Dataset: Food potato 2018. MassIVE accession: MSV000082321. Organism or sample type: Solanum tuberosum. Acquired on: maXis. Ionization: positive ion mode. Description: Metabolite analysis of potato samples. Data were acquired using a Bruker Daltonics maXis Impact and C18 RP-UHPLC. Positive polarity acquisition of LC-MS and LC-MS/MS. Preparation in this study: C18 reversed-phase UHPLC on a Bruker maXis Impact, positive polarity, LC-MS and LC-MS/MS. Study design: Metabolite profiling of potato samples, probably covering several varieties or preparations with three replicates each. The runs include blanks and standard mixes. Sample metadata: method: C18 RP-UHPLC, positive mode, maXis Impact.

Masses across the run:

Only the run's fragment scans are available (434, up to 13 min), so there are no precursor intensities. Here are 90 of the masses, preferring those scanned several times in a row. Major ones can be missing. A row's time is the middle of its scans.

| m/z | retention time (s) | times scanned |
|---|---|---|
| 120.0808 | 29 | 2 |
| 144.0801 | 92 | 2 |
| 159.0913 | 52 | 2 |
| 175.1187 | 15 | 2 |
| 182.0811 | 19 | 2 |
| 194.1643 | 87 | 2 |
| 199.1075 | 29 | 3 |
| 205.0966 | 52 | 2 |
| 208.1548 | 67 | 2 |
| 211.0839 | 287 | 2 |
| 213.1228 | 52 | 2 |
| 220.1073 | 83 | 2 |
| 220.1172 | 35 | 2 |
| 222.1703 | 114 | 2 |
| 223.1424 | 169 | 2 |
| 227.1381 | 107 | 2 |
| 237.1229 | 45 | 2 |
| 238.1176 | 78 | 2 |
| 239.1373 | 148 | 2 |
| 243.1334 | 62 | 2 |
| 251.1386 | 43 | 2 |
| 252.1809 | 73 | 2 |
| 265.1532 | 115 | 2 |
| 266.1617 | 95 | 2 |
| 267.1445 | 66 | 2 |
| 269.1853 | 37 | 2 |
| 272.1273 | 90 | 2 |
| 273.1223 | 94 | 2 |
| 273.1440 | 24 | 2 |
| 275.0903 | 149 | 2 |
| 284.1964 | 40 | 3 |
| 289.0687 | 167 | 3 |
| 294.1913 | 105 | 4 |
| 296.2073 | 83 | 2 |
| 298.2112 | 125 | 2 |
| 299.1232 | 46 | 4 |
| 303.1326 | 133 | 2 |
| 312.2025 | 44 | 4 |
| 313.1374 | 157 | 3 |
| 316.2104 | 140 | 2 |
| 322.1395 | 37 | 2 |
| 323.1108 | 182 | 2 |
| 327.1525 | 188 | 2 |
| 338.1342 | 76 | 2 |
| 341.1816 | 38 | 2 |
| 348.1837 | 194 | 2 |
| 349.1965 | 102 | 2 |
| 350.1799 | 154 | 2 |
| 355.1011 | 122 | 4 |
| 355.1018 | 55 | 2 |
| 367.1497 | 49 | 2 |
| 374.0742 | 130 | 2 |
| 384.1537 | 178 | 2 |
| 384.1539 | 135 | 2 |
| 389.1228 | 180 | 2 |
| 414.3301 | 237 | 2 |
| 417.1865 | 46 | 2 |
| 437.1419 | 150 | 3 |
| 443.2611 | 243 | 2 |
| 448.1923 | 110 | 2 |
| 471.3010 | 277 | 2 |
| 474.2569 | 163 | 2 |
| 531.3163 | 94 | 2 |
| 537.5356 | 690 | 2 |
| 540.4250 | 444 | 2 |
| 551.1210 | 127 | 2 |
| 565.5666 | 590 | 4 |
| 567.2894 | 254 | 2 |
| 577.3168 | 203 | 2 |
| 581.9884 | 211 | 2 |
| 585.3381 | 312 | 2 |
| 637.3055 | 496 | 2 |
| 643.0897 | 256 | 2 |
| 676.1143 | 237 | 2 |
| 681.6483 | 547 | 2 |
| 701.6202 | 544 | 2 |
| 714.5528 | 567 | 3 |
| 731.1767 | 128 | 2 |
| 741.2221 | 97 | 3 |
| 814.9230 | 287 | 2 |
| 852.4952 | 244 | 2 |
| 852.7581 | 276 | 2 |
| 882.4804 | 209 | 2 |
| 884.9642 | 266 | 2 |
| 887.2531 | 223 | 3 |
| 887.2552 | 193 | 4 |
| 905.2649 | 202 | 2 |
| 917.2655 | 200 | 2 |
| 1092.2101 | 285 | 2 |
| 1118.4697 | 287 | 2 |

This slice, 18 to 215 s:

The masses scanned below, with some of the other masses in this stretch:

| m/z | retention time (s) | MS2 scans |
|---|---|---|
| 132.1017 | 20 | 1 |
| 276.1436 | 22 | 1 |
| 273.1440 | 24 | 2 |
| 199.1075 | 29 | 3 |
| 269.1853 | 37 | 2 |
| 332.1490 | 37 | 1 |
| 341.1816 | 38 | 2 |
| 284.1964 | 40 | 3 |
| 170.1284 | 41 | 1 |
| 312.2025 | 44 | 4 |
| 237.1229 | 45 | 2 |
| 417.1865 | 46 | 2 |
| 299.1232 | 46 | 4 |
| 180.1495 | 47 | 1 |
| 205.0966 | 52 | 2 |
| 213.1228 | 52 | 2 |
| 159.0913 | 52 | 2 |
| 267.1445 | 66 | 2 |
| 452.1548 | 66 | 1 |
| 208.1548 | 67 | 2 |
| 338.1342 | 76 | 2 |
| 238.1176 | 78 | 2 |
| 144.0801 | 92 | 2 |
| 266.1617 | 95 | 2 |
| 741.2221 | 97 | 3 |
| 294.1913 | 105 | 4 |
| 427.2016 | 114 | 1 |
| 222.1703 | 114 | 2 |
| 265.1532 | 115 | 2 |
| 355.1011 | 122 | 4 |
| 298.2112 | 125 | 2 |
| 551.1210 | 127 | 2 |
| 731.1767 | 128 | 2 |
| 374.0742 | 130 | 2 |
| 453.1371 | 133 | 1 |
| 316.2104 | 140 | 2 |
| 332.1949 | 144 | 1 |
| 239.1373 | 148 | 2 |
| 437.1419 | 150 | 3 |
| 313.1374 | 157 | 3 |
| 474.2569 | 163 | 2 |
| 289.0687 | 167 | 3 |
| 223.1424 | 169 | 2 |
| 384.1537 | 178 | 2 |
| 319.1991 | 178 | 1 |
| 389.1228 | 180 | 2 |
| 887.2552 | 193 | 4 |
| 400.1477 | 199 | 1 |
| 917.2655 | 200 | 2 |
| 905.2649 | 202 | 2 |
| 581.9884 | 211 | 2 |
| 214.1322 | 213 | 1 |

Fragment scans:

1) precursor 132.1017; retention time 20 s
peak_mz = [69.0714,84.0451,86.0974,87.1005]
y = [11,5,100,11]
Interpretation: Ion formula C6H14NO2+; adduct and structure open. May be an in-source fragment.

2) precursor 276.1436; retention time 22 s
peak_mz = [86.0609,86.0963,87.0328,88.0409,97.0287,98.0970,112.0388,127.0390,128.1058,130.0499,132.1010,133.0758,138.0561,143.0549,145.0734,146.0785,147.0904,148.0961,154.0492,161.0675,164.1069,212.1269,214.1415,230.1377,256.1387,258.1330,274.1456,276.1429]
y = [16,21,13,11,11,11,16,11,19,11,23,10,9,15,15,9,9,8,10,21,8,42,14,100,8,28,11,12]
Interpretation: Ion formula C12H22NO6+; adduct and structure open. Class: Carboxylic acids and derivatives.

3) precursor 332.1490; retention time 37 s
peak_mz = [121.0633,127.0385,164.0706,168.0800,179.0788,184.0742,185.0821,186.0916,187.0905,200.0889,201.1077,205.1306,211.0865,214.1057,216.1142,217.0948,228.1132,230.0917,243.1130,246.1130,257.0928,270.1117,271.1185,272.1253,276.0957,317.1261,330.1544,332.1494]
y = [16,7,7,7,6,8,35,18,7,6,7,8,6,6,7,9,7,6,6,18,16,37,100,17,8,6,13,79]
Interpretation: Ion formula C18H22NO5+; adduct and structure open.

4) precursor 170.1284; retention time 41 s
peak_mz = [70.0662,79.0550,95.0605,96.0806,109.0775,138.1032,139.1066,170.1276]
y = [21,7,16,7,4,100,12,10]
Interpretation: Likely formula C8H15N3O ([M+H]+, ion C8H16N3O+).

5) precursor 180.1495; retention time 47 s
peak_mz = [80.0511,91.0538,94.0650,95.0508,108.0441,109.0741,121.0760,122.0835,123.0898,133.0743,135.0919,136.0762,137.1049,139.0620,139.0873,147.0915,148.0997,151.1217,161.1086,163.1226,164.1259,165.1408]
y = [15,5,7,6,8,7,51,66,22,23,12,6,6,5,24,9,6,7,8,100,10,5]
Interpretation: Likely formula C10H17N3 ([M+H]+, ion C10H18N3+).

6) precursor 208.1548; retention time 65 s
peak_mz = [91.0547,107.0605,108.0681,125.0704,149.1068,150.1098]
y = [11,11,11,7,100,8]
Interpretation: Likely formula C10H17N5 ([M+H]+, ion C10H18N5+).

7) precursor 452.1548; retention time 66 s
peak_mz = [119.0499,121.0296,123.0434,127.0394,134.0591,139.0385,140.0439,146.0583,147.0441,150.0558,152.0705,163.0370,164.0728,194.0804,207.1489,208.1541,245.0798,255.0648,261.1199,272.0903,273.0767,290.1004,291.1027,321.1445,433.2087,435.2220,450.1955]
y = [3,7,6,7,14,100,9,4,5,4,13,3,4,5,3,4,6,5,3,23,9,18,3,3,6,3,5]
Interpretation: Ion formula C21H26NO10+; adduct and structure open. Class: Flavonoids.

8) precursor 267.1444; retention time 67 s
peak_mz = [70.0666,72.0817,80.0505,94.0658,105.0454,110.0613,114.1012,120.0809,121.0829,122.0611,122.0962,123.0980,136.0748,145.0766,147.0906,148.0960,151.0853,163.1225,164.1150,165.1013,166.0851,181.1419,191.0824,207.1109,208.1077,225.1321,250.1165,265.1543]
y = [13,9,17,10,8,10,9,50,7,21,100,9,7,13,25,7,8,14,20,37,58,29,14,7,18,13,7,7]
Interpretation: Likely formula C12H18N4O3 ([M+H]+, ion C12H19N4O3+).

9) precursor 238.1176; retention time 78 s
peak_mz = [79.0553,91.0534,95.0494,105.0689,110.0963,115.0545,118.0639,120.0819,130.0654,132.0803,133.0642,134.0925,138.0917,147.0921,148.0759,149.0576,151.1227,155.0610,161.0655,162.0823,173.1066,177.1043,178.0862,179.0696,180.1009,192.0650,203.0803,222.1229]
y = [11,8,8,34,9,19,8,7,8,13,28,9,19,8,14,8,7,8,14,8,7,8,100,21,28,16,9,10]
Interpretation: Ion formula C11H16N3O3+; adduct and structure open. Another ion of the same compound would help confirm this.

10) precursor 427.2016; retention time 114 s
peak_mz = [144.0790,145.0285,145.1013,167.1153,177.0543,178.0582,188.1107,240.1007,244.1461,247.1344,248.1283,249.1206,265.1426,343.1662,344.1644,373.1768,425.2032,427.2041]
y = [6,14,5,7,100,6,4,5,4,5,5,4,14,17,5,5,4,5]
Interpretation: Likely formula C20H30N2O8 ([M+H]+, ion C20H31N2O8+). Class: Cinnamic acids and derivatives.
Possible structures for C20H30N2O8 [M+H]+ (probability): COc1cc(C=CC(=O)NCCCCNCC(=O)C(O)C(O)C(O)CO)ccc1O (in silico), p=21%; something else, p=79%

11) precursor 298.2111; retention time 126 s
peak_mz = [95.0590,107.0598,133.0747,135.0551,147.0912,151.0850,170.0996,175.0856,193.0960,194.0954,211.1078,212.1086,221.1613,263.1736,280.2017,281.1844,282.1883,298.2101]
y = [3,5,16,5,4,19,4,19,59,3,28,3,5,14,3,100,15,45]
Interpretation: Ion formula C15H28N3O3+; adduct and structure open.

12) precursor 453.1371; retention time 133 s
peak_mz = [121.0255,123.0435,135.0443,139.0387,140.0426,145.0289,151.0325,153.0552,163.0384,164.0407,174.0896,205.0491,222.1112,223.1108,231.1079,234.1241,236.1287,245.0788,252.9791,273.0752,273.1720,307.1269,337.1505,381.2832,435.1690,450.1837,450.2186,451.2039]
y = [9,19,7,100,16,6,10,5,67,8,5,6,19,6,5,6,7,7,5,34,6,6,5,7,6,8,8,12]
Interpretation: Likely formula C21H24O11 ([M+H]+, ion C21H25O11+). Class: Flavonoids.

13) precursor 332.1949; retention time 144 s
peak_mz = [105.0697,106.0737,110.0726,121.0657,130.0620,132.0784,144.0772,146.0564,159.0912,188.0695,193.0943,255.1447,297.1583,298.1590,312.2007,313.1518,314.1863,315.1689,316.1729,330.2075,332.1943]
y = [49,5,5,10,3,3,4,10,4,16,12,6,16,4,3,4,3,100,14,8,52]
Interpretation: Ion formula C18H26N3O3+; adduct and structure open.

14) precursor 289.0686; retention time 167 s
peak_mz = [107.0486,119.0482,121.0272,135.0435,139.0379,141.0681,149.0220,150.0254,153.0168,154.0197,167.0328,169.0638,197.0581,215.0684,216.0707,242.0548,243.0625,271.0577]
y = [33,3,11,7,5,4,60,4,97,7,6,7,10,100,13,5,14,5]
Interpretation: Likely formula C15H12O6 ([M+H]+, ion C15H13O6+).
Possible structures for C15H12O6 [M+H]+ (probability): Dihydrokaempferol, O=C1c2c(O)cc(O)cc2OC(c2ccc(O)cc2)C1O, p=23%; 2-hydroxy-2,3-dihydrogenistein, O=C1c2c(O)cc(O)cc2OC(O)C1c1ccc(O)cc1, p=4%; something else, p=73%

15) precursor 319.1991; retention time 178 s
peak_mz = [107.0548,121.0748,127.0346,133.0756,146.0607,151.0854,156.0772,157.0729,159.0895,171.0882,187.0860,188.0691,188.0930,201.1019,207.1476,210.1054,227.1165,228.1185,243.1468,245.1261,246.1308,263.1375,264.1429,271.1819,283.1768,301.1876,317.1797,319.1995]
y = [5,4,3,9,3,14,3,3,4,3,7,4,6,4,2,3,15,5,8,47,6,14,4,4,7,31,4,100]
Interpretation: Likely formula C18H26N2O3 ([M+H]+, ion C18H27N2O3+).

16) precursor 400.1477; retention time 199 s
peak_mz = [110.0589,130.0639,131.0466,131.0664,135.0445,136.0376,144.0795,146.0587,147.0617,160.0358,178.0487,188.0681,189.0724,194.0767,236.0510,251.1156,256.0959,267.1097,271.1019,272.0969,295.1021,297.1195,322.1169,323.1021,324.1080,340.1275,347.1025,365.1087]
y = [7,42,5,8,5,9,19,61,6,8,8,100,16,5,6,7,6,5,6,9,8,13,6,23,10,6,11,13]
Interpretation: Likely formula C20H21N3O6 ([M+H]+, ion C20H22N3O6+).

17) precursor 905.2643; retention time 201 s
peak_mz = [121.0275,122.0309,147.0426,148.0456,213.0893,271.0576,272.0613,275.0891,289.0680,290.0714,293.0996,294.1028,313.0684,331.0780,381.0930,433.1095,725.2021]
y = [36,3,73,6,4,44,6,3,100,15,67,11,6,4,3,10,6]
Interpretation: Likely formula C42H48O22 ([M+H]+, ion C42H49O22+).
Possible structures for C42H48O22 [M+H]+ (probability): CC1OC(OCC2OC(OC3=C(c4ccc(O)c(O)c4)OC4=CC(O)C=C(OC5OC(CO)C(O)C(O)C5O)C4=C3)C(O)C(O)C2O)C(O)C(O)C1OC(=O)C=Cc1ccc(O)cc1 (in silico), p=13%; something else, p=87%

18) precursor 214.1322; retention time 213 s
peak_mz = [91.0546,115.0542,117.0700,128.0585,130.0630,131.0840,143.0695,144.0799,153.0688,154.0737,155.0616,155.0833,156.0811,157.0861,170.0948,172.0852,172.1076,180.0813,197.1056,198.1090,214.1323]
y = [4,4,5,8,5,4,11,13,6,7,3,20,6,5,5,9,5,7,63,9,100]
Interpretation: Likely formula C13H15N3 ([M+H]+, ion C13H16N3+).

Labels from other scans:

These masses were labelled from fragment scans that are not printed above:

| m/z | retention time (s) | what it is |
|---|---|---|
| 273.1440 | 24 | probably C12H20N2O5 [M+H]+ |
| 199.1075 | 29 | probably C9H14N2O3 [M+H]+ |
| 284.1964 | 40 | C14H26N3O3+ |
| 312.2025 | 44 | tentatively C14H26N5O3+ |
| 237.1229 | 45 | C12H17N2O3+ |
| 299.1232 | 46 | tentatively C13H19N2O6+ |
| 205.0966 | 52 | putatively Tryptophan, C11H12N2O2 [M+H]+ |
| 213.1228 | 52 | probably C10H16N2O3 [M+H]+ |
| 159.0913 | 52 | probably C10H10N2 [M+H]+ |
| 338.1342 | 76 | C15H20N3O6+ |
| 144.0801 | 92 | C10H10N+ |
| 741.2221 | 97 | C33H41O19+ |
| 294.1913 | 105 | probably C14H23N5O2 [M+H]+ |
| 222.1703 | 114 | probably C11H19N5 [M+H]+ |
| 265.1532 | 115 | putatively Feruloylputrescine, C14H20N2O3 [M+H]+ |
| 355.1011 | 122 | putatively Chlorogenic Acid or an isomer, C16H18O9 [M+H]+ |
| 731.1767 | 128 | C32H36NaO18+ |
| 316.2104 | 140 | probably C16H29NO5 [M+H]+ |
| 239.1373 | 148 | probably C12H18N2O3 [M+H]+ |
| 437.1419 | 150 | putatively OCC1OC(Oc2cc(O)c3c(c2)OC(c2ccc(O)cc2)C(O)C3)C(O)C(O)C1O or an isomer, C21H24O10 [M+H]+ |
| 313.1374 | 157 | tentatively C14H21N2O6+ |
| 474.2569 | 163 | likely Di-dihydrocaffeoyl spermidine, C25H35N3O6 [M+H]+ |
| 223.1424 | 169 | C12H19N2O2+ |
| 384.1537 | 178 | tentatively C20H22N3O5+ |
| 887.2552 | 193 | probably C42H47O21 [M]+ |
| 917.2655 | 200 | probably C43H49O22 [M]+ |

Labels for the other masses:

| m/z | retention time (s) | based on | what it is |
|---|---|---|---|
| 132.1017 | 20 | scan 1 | C6H14NO2+ |
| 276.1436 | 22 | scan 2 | C12H22NO6+ |
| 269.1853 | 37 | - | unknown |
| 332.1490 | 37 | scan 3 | C18H22NO5+ |
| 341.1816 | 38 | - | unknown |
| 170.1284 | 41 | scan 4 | probably C8H15N3O [M+H]+ |
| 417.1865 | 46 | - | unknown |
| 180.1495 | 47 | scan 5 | probably C10H17N3 [M+H]+ |
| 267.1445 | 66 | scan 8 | probably C12H18N4O3 [M+H]+ |
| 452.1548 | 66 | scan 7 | C21H26NO10+ |
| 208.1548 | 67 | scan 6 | probably C10H17N5 [M+H]+ |
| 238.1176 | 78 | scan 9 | probably C11H16N3O3+ |
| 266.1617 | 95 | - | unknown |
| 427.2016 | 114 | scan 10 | probably C20H30N2O8 [M+H]+ |
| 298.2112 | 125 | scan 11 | C15H28N3O3+ |
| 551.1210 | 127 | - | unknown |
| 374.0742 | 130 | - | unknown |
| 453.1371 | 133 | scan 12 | probably C21H24O11 [M+H]+ |
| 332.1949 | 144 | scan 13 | C18H26N3O3+ |
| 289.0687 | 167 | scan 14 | probably C15H12O6 [M+H]+ |
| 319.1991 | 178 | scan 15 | probably C18H26N2O3 [M+H]+ |
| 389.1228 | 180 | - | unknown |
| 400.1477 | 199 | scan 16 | probably C20H21N3O6 [M+H]+ |
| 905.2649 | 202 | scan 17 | probably C42H48O22 [M+H]+ |
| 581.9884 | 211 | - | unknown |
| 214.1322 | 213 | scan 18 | probably C13H15N3 [M+H]+ |